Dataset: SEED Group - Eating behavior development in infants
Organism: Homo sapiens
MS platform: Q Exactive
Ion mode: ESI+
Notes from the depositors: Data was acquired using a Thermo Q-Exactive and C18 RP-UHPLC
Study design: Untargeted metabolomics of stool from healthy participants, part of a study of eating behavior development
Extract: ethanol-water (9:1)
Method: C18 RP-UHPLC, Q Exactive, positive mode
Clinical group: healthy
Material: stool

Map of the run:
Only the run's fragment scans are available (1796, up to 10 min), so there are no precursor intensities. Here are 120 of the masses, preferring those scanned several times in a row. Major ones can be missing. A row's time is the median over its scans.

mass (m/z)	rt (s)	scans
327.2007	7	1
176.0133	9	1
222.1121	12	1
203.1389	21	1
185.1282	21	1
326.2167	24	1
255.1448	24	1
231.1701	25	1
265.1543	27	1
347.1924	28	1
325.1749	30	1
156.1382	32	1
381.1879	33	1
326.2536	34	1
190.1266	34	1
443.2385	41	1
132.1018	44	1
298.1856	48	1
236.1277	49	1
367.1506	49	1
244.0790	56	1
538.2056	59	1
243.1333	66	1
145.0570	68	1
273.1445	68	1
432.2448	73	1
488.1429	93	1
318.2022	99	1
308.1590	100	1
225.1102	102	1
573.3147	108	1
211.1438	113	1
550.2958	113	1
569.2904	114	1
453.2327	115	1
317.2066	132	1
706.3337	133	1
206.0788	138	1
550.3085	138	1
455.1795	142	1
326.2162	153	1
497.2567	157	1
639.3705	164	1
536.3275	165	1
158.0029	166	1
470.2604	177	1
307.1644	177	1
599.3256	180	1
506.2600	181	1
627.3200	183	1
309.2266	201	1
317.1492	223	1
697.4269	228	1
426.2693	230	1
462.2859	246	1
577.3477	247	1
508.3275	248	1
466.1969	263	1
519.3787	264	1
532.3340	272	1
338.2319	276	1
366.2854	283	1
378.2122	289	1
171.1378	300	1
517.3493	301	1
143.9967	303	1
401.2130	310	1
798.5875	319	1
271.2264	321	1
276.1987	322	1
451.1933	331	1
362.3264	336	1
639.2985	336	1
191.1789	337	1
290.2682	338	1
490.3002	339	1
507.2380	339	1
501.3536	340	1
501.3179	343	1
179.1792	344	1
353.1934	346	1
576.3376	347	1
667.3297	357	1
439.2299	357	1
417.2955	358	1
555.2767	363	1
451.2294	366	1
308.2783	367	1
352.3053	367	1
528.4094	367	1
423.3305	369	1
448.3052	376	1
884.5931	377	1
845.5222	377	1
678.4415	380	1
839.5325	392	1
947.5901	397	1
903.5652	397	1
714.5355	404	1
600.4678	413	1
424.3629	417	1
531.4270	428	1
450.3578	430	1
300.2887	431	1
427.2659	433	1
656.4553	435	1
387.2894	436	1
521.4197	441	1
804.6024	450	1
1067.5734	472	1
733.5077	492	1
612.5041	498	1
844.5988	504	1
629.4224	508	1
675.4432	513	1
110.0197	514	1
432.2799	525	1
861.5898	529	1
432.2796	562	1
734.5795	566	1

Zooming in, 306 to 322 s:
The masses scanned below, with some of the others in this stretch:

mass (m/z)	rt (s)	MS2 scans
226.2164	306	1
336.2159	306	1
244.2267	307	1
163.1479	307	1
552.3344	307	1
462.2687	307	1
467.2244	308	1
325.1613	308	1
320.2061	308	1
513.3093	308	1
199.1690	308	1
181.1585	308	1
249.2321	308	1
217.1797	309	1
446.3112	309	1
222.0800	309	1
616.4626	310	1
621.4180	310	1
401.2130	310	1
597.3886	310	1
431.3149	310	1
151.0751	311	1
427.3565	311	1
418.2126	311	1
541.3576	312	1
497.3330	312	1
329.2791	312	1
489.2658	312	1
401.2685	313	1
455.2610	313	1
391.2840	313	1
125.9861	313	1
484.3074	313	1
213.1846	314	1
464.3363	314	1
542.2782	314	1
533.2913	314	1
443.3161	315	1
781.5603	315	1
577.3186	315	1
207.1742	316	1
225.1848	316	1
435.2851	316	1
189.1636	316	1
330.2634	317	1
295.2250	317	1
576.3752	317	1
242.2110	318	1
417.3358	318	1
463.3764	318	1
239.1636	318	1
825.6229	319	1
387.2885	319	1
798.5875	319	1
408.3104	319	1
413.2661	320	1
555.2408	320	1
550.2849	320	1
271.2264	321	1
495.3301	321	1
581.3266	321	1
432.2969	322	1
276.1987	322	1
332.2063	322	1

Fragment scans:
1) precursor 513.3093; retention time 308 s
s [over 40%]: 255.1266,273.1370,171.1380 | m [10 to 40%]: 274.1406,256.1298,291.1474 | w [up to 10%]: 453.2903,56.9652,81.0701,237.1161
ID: By mass alone: 171.1380 C10H19O2+, 81.0701 C6H9+.

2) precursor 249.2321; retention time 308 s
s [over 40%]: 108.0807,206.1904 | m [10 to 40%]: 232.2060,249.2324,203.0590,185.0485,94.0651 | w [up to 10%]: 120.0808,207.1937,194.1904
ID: Composition C16H29N2+; not identified further.
Peaks:
  249.2324 precursor
  232.2060 C16H26N+ (loss of NH3)
  206.1904 C14H24N+ (loss of C2H5N)
  194.1904 C13H24N+ (loss of C3H5N)
  120.0808 C8H10N+
  108.0807 C7H10N+
  94.0651 C6H8N+

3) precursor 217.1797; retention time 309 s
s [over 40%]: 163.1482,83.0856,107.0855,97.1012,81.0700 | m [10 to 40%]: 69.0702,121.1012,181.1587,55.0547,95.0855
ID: C12H25O3+; most likely C12H24O3 as [M+H]+. No structure assigned.
Peaks:
  181.1587 C12H21O+ (loss of 2 H2O)
  163.1482 C12H19+ (loss of 3 H2O)
  121.1012 C9H13+
  107.0855 C8H11+
  97.1012 C7H13+
  95.0855 C7H11+
  83.0856 C6H11+
  81.0700 C6H9+
  69.0702 C5H9+
  55.0547 C4H7+

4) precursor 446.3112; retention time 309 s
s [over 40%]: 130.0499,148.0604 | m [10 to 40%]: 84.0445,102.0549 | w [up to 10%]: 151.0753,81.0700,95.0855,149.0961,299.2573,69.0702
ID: C23H44NO7+; most likely C23H43NO7 as [M+H]+. No structure assigned.
Peaks:
  151.0753 C9H11O2+
  148.0604 C5H10NO4+
  130.0499 C5H8NO3+
  102.0549 C4H8NO2+
  84.0445 C4H6NO+
  81.0700 C6H9+
Ranked candidates for C23H43NO7 [M+H]+:
  CCCCCCCCC(O)C(O)CCCCCCCC(=O)NC(CCC(=O)O)C(=O)O (in silico) 6%
  O=C(O)CCC(NC(=O)CC(O)CCCCCCCCCCCCCCCO)C(=O)O (in silico) 5%
  CCCCCC(OC(=O)CCC(N)C(=O)O)C(O)CCCCCCCCCCC(=O)O 5%
  something else 84%

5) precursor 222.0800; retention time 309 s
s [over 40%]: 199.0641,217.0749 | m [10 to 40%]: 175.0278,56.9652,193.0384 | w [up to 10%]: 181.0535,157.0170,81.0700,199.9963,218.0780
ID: Probably not a sample metabolite as such: calcium adduct ion, CaC10H16NO2+.

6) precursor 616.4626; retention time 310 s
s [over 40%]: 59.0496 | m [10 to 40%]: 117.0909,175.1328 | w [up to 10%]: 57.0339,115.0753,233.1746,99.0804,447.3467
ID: Likely PPG (10), CC(O)COC(C)COC(C)COC(C)COC(C)COC(C)COC(C)COC(C)COC(C)COC(C)CO (C30H62O11, [M+NH4]+).
Peaks:
  175.1328 C9H19O3+
  117.0909 C6H13O2+
  115.0753 C6H11O2+
  59.0496 C3H7O+
  57.0339 C3H5O+
Ranked candidates for C30H62O11 [M+NH4]+:
  PPG (10), CC(O)COC(C)COC(C)COC(C)COC(C)COC(C)COC(C)COC(C)COC(C)COC(C)CO 81%
  CC(O)COC(C)COC(C)COC(C)COC(C)COCC(C)OCC(C)OCC(C)OCC(C)OCC(C)O 6%
  something else 13%

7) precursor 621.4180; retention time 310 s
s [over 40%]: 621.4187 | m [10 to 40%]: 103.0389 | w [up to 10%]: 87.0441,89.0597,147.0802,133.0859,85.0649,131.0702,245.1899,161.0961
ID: Comes out with scan 6, and the two masses fit one molecule, C30H62O11, as [M+NH4]+ there and [M+Na]+ here. Without that clue: Tentatively CCCCCCCCCCOCCOCCOCCOCCOCCOCCOCCOCCOCCOCCO or a related isomer (C30H62O11, [M+Na]+). This scan alone may not settle the call.
Peaks:
  621.4187 precursor
  245.1899 C17H25O+
  161.0961 C11H13O+
  147.0802 C10H11O+
  131.0702 C6H11O3+
  103.0389 C4H7O3+
  89.0597 C4H9O2+
  87.0441 C4H7O2+
  85.0649 C5H9O+

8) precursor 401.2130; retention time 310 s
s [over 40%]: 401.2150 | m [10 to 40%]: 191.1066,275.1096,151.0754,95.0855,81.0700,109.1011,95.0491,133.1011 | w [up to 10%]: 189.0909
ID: By mass alone: 109.1011 C8H13+, 95.0855 C7H11+, 95.0491 C6H7O+, 81.0700 C6H9+.

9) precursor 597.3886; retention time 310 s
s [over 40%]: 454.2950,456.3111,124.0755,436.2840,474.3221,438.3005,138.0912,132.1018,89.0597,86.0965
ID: Ion formula probably C35H53N2O6+.
Peaks:
  474.3221 C28H44NO5+
  456.3111 C28H42NO4+
  454.2950 C28H40NO4+
  438.3005 C28H40NO3+
  436.2840 C28H38NO3+
  138.0912 C8H12NO+
  132.1018 C6H14NO2+
  124.0755 C7H10NO+
  86.0965 C5H12N+

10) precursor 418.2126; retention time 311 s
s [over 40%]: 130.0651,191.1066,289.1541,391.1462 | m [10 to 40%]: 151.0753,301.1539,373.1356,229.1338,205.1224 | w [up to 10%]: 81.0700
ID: C25H28N3O3+; most likely C25H27N3O3 as [M+H]+. No structure assigned.
Peaks:
  301.1539 C17H21N2O3+
  289.1541 C16H21N2O3+
  229.1338 C14H17N2O+
  205.1224 C13H17O2+
  191.1066 C12H15O2+
  151.0753 C9H11O2+
  130.0651 C9H8N+
  81.0700 C6H9+

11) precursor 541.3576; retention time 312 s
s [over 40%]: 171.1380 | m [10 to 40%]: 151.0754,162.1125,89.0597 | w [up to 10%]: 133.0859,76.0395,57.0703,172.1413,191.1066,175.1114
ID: Tentatively CCCCCCCC(=O)OCCOCCOCCOCCOCCOCCOCCOCCOCCO (C26H52O11, [M+H]+).
Peaks:
  191.1066 C12H15O2+
  171.1380 C10H19O2+
  151.0754 C9H11O2+
  89.0597 C4H9O2+
  57.0703 C4H9+
Ranked candidates for C26H52O11 [M+H]+:
  CCCCCCCC(=O)OCCOCCOCCOCCOCCOCCOCCOCCOCCO 58%
  something else 42%

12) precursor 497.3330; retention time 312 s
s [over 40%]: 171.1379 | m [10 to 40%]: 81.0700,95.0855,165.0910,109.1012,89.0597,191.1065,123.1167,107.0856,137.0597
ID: C24H49O10+; most likely C24H48O10 as [M+H]+. No structure assigned. This scan alone may not settle the call.
Peaks:
  191.1065 C12H15O2+
  171.1379 C10H19O2+
  165.0910 C10H13O2+
  137.0597 C8H9O2+
  123.1167 C9H15+
  109.1012 C8H13+
  107.0856 C8H11+
  95.0855 C7H11+
  89.0597 C4H9O2+
  81.0700 C6H9+
Ranked candidates for C24H48O10 [M+H]+:
  CCCCCCCC(=O)OCCOCCOCCOCCOCCOCCOCCOCCO 28%
  CCCCC(CC)C(=O)OCCOCCOCCOCCOCCOCCOCCOCCO 4%
  something else 68%

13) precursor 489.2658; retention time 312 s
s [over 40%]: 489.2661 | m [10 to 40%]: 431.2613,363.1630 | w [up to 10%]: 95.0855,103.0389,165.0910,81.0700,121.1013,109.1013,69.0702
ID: By mass alone: 121.1013 C9H13+, 109.1013 C8H13+, 103.0389 C4H7O3+, 95.0855 C7H11+, 81.0700 C6H9+, 69.0702 C5H9+.

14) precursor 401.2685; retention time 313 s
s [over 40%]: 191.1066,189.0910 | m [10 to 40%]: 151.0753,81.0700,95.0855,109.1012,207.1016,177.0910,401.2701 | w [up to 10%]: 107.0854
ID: C25H37O4+; most likely C25H36O4 as [M+H]+. No structure assigned.
Peaks:
  401.2701 precursor
  207.1016 C12H15O3+
  191.1066 C12H15O2+
  189.0910 C12H13O2+
  177.0910 C11H13O2+
  151.0753 C9H11O2+
  109.1012 C8H13+
  107.0854 C8H11+
  95.0855 C7H11+
  81.0700 C6H9+
Ranked candidates for C25H36O4 [M+H]+:
  11'-carboxy-gamma-tocotrienol, CC(=CCCC1(C)CCc2cc(O)c(C)c(C)c2O1)CCC=C(C)CCC(=O)O 10%
  something else 90%

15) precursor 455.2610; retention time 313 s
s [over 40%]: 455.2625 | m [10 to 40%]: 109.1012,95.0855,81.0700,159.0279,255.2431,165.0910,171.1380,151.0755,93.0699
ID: By mass alone: 171.1380 C10H19O2+, 109.1012 C8H13+, 95.0855 C7H11+, 93.0699 C7H9+, 81.0700 C6H9+.

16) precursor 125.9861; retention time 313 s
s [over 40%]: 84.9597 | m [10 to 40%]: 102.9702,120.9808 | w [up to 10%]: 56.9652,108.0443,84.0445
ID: Probably not a sample metabolite as such: calcium adduct ion, CaC3H4NO2+.

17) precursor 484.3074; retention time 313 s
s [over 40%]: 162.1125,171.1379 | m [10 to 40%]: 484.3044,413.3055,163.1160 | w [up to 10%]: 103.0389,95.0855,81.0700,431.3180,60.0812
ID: By mass alone: 171.1379 C10H19O2+, 162.1125 C7H16NO3+, 103.0389 C4H7O3+. Candidate ion formulas, none certain: C29H42NO5+ 0.10.

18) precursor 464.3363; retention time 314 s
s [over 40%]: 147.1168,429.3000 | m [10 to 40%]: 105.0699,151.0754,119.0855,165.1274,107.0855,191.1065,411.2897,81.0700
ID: C27H46NO5+; most likely C27H42O5 as [M+NH4]+. No structure assigned.
Peaks:
  429.3000 C27H41O4+ (loss of H2O + NH3)
  411.2897 C27H39O3+ (loss of 2 H2O + NH3)
  191.1065 C12H15O2+
  165.1274 C11H17O+
  151.0754 C9H11O2+
  147.1168 C11H15+
  119.0855 C9H11+
  107.0855 C8H11+
  105.0699 C8H9+
  81.0700 C6H9+

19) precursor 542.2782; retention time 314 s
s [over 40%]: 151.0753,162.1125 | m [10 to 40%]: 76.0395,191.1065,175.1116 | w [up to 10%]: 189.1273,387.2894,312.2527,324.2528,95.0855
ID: Ion formula probably C27H44NO8S+.
Peaks:
  387.2894 C25H39O3+
  324.2528 C19H34NO3+
  312.2527 C18H34NO3+
  191.1065 C12H15O2+
  189.1273 C13H17O+
  175.1116 C12H15O+
  162.1125 C7H16NO3+
  151.0753 C9H11O2+
  95.0855 C7H11+
  76.0395 C2H6NO2+

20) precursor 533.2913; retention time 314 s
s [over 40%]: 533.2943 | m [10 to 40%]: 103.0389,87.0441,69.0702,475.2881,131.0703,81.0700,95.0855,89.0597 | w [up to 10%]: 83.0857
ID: By mass alone: 131.0703 C6H11O3+, 103.0389 C4H7O3+, 95.0855 C7H11+, 89.0597 C4H9O2+, 87.0441 C4H7O2+, 83.0857 C6H11+, 81.0700 C6H9+, 69.0702 C5H9+. Possible markers: 89.0597 (polyethylene glycol unit).

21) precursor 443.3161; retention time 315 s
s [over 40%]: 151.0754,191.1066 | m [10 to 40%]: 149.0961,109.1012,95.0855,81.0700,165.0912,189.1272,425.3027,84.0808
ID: Formula only (level 4): ion C28H43O4+; adduct uncertain.
Peaks:
  425.3027 C28H41O3+ (loss of H2O)
  191.1066 C12H15O2+
  189.1272 C13H17O+
  165.0912 C10H13O2+
  151.0754 C9H11O2+
  149.0961 C10H13O+
  109.1012 C8H13+
  95.0855 C7H11+
  81.0700 C6H9+

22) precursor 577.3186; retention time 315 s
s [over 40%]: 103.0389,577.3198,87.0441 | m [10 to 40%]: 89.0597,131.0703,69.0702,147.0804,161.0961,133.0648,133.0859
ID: Ion formula probably C26H50NaO12+. This scan alone may not settle the call.
Peaks:
  577.3198 precursor
  161.0961 C11H13O+
  147.0804 C10H11O+
  133.0648 C9H9O+
  131.0703 C6H11O3+
  103.0389 C4H7O3+
  89.0597 C4H9O2+
  87.0441 C4H7O2+
  69.0702 C5H9+
Ranked candidates for C26H50O12 [M+Na]+:
  CCCCCCCC(=O)OCCOCCOCCOCCOCCOCCOCCOCCOCC(=O)O 21%
  CCCCC(CC)C(=O)OCCOCCOCCOCCOCCOCCOCCOCCOCC(=O)O 12%
  something else 67%

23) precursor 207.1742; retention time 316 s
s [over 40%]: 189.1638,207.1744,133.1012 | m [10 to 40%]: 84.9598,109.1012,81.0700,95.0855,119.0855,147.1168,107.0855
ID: C14H23O+; most likely C14H22O as [M+H]+. No structure assigned.
Peaks:
  207.1744 precursor
  189.1638 C14H21+ (loss of H2O)
  147.1168 C11H15+ (loss of C3H8O)
  119.0855 C9H11+ (loss of C5H12O)
  109.1012 C8H13+ (loss of C6H10O)
  107.0855 C8H11+
  95.0855 C7H11+
  81.0700 C6H9+

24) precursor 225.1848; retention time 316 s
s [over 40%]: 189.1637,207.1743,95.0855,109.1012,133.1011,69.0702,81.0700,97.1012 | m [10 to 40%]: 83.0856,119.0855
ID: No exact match. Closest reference: 12-Hydroxy lauric acid, O=C(O)CCCCCCCCCCCO ([M+H-H2O]+ 199.1693), shifted by +26.0157 (+C2H2). Ion formula C14H25O2+. Likely change: C2H2 more (two carbons and a double bond). The link is tentative.
Peaks:
  207.1743 C14H23O+ (loss of H2O)
  189.1637 C14H21+ (loss of 2 H2O)
  119.0855 C9H11+
  109.1012 C8H13+
  97.1012 C7H13+
  95.0855 C7H11+
  83.0856 C6H11+
  81.0700 C6H9+
  69.0702 C5H9+

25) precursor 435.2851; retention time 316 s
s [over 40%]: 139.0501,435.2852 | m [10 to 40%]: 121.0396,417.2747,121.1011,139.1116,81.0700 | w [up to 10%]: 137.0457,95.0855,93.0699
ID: C24H39N2O5+; most likely C24H38N2O5 as [M+H]+. No structure assigned.
Peaks:
  435.2852 precursor
  417.2747 C24H37N2O4+ (loss of H2O)
  139.1116 C9H15O+
  139.0501 C6H7N2O2+
  121.1011 C9H13+
  121.0396 C6H5N2O+
  95.0855 C7H11+
  93.0699 C7H9+
  81.0700 C6H9+

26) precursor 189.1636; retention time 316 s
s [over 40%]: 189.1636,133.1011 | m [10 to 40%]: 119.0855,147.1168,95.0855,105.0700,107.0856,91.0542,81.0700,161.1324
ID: Elutes with scan 23, and the two masses fit one molecule, C14H22O, as [M+H]+ there and [M+H-H2O]+ here. From this scan alone: Mass differences fit C2H4 to 161.1324, C3H6 to 147.1168. By mass alone: 161.1324 C12H17+, 147.1168 C11H15+, 119.0855 C9H11+, 107.0856 C8H11+, 105.0700 C8H9+, 95.0855 C7H11+, 91.0542 C7H7+, 81.0700 C6H9+. Possible markers: 91.0542 (benzyl or tropylium).

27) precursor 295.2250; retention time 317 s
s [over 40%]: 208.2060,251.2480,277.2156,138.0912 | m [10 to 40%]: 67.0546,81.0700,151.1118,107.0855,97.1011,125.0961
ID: Composition C18H31O3+; not identified further. This scan alone may not settle the call.
Peaks:
  277.2156 C18H29O2+ (loss of H2O)
  151.1118 C10H15O+
  125.0961 C8H13O+
  107.0855 C8H11+
  97.1011 C7H13+
  81.0700 C6H9+
  67.0546 C5H7+

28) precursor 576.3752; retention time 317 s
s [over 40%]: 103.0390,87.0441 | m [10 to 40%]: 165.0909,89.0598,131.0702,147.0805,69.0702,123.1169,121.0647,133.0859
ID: C29H54NO10+; most likely C29H50O10 as [M+NH4]+. No structure assigned.
Peaks:
  165.0909 C10H13O2+
  147.0805 C10H11O+
  131.0702 C6H11O3+
  123.1169 C9H15+
  121.0647 C8H9O+
  103.0390 C4H7O3+
  89.0598 C4H9O2+
  87.0441 C4H7O2+
  69.0702 C5H9+

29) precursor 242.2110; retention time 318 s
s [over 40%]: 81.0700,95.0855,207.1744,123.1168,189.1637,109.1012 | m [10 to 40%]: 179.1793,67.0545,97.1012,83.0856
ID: Composition C14H28NO2+; not identified further.
Peaks:
  207.1744 C14H23O+ (loss of H2O + NH3)
  189.1637 C14H21+ (loss of 2 H2O + NH3)
  179.1793 C13H23+ (loss of CH5NO2)
  123.1168 C9H15+
  109.1012 C8H13+
  97.1012 C7H13+
  95.0855 C7H11+
  83.0856 C6H11+
  81.0700 C6H9+
  67.0545 C5H7+

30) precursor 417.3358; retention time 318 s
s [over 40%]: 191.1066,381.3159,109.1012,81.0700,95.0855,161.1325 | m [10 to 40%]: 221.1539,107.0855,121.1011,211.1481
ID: Level 3: related to the [M+H-H2O]+ ion of cholestan-6-oxo-3,5-diol (LMST01010126), CC(C)CCCC(C)C1CCC2C3CC(=O)C4(O)CC(O)CCC4(C)C3CCC12C, with +O (+15.9949 Da). Ion formula C27H45O3+. The link is tentative.
Peaks:
  381.3159 C27H41O+ (loss of 2 H2O)
  211.1481 C16H19+
  191.1066 C12H15O2+
  161.1325 C12H17+
  121.1011 C9H13+
  109.1012 C8H13+
  107.0855 C8H11+
  95.0855 C7H11+
  81.0700 C6H9+

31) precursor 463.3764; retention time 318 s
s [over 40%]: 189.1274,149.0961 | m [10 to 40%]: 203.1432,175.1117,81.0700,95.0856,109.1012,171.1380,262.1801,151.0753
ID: C29H51O4+; most likely C29H50O4 as [M+H]+. No structure assigned.
Peaks:
  203.1432 C14H19O+
  189.1274 C13H17O+
  175.1117 C12H15O+
  171.1380 C10H19O2+
  151.0753 C9H11O2+
  149.0961 C10H13O+
  109.1012 C8H13+
  95.0856 C7H11+
  81.0700 C6H9+

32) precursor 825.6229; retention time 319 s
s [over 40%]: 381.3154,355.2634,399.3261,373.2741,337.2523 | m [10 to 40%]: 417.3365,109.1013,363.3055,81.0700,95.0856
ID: By mass alone: 109.1013 C8H13+, 95.0856 C7H11+, 81.0700 C6H9+.

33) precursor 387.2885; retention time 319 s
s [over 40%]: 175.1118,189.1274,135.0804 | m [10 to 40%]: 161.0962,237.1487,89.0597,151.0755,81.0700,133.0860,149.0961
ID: Composition C25H39O3+; not identified further.
Peaks:
  237.1487 C14H21O3+
  189.1274 C13H17O+
  175.1118 C12H15O+
  161.0962 C11H13O+
  151.0755 C9H11O2+
  149.0961 C10H13O+
  135.0804 C9H11O+
  81.0700 C6H9+

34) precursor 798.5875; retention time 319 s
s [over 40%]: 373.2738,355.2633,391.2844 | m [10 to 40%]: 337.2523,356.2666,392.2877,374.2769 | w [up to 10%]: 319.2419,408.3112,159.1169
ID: Ion formula probably C48H80NO8+. This ion alone may not settle the call.
Peaks:
  408.3112 C24H42NO4+
  391.2844 C24H39O4+
  373.2738 C24H37O3+
  355.2633 C24H35O2+
  337.2523 C24H33O+
  319.2419 C24H31+

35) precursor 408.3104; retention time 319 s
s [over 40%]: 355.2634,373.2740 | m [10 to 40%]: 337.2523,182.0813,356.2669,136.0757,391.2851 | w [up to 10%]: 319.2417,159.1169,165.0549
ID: Tentatively 7alpha-hydroxy-3-oxo-5beta-cholan-24-oate, CC(CCC(=O)O)C1CCC2C3C(O)CC4CC(=O)CCC4(C)C3CCC12C or a related isomer (C24H38O4, [M+NH4]+).
Peaks:
  391.2851 C24H39O4+ (loss of NH3)
  373.2740 C24H37O3+ (loss of H2O + NH3)
  355.2634 C24H35O2+ (loss of 2 H2O + NH3)
  337.2523 C24H33O+
  319.2417 C24H31+
  182.0813 C9H12NO3+
  165.0549 C9H9O3+
  159.1169 C12H15+

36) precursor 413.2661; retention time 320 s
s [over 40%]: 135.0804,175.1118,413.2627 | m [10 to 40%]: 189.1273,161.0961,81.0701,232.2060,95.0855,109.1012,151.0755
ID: Elutes with scan 35, and the two masses fit one molecule, C24H38O4, as [M+NH4]+ there and [M+Na]+ here. Going by this scan only: By mass alone: 135.0804 C9H11O+, 109.1012 C8H13+, 95.0855 C7H11+, 81.0701 C6H9+. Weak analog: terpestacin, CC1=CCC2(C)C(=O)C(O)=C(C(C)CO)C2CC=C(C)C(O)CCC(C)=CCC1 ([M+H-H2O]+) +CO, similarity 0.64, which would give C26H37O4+.

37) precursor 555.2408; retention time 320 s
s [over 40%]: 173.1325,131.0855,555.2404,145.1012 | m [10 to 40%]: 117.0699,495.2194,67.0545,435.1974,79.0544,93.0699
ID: C25H40NaO12+; most likely C25H40O12 as [M+Na]+. No structure assigned. This ion alone may not settle the call.
Peaks:
  555.2404 precursor
  495.2194 C23H36NaO10+ (loss of C2H4O2)
  435.1974 C21H32NaO8+
  173.1325 C13H17+
  145.1012 C11H13+
  131.0855 C10H11+
  117.0699 C9H9+
  93.0699 C7H9+
  79.0544 C6H7+
  67.0545 C5H7+

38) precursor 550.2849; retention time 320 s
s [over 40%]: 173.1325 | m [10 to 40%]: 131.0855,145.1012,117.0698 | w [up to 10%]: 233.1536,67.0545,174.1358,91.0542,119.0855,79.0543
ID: Appears at about the same time as scan 37, and together they fit one molecule, C25H40O12, as [M+Na]+ there and [M+NH4]+ here. So this ion is probably C25H44NO12+.
Peaks:
  233.1536 C15H21O2+
  173.1325 C13H17+
  145.1012 C11H13+
  131.0855 C10H11+
  119.0855 C9H11+
  117.0698 C9H9+
  91.0542 C7H7+
  79.0543 C6H7+
  67.0545 C5H7+

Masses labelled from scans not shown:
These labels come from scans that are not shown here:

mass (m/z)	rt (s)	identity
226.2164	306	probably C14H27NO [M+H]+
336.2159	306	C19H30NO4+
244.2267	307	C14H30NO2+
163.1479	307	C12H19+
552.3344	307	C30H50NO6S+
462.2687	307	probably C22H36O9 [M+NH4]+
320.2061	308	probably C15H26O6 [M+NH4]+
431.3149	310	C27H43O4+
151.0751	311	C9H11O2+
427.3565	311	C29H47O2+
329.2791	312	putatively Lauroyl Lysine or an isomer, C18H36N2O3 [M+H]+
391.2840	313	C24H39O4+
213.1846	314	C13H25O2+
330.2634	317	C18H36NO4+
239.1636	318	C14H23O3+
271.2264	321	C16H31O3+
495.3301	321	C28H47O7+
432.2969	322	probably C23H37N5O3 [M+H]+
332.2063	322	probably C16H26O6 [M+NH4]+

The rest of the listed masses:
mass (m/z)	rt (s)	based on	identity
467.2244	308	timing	probably [M+Na]+ of the molecule that gives 462.2687 (C22H36O9)
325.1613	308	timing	probably [M+Na]+ of the molecule that gives 320.2061 (C15H26O6)
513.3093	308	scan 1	not assigned
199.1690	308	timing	probably [M+H-H2O]+ of the molecule that gives 217.1797 (C12H24O3)
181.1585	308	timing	probably [M+H-2H2O]+ of the molecule that gives 217.1797 (C12H24O3)
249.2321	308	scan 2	C16H29N2+
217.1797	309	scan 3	probably C12H24O3 [M+H]+
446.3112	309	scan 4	probably C23H43NO7 [M+H]+
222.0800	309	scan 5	probably a calcium adduct ion
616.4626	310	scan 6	likely PPG (10), C30H62O11 [M+NH4]+, usually a lab contaminant
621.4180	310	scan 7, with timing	tentatively CCCCCCCCCCOCCOCCOCCOCCOCCOCCOCCOCCOCCOCCO or an isomer, C30H62O11 [M+Na]+, usually a lab contaminant, though it may just be [M+Na]+ of the molecule that gives 616.4626 (likely PPG (10)), usually a lab contaminant
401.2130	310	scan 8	not assigned
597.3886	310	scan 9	tentatively C35H53N2O6+
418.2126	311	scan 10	probably C25H27N3O3 [M+H]+
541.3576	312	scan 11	tentatively CCCCCCCC(=O)OCCOCCOCCOCCOCCOCCOCCOCCOCCO, C26H52O11 [M+H]+, usually a lab contaminant
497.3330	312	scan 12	probably C24H48O10 [M+H]+
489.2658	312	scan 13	not assigned
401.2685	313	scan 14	probably C25H36O4 [M+H]+
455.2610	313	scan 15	not assigned
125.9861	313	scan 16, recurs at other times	probably a calcium adduct ion (perhaps background, or a peak's tail)
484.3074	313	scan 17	not assigned
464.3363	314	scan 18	probably C27H42O5 [M+NH4]+
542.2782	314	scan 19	tentatively C27H44NO8S+
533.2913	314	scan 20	not assigned
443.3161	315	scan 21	C28H43O4+
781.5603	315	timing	probably [2M+H]+ of the molecule that gives 408.3104 (tentatively 7alpha-hydroxy-3-oxo-5beta-cholan-24-oate or an isomer)
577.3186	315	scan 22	tentatively C26H50NaO12+
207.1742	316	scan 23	probably C14H22O [M+H]+
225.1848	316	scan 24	C14H25O2+
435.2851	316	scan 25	probably C24H38N2O5 [M+H]+
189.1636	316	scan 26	not assigned
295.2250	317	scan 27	probably C18H31O3+
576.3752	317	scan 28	probably C29H50O10 [M+NH4]+
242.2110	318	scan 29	C14H28NO2+
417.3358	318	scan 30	C27H45O3+
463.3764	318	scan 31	probably C29H50O4 [M+H]+
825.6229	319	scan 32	not assigned
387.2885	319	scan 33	C25H39O3+
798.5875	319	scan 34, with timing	probably [2M+NH4]+ of the molecule that gives 408.3104 (tentatively 7alpha-hydroxy-3-oxo-5beta-cholan-24-oate or an isomer)
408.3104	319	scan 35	tentatively 7alpha-hydroxy-3-oxo-5beta-cholan-24-oate or an isomer, C24H38O4 [M+NH4]+
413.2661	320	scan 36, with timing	probably [M+Na]+ of the molecule that gives 408.3104 (tentatively 7alpha-hydroxy-3-oxo-5beta-cholan-24-oate or an isomer)
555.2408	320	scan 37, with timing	probably [M+Na]+ of the molecule that gives 550.2849 (C25H40O12)
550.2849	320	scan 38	probably C25H40O12 [M+NH4]+
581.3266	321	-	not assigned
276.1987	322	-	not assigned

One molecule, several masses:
- At 307 s, 2 masses probably come from one molecule, C22H36O9: 462.2687 [M+NH4]+ and 467.2244 [M+Na]+.
- At 308 s, 2 masses probably come from one molecule, C15H26O6: 320.2061 [M+NH4]+ and 325.1613 [M+Na]+.
- At 309 s, 3 masses probably come from one molecule, C12H24O3: 217.1797 [M+H]+, 199.1690 [M+H-H2O]+ and 181.1585 [M+H-2H2O]+.
- At 319 s, 4 masses probably come from one molecule, tentatively 7alpha-hydroxy-3-oxo-5beta-cholan-24-oate or an isomer (C24H38O4): 408.3104 [M+NH4]+, 413.2661 [M+Na]+, 781.5603 [2M+H]+ and 798.5875 [2M+NH4]+.
- At 320 s, 2 masses probably come from one molecule, C25H40O12: 550.2849 [M+NH4]+ and 555.2408 [M+Na]+.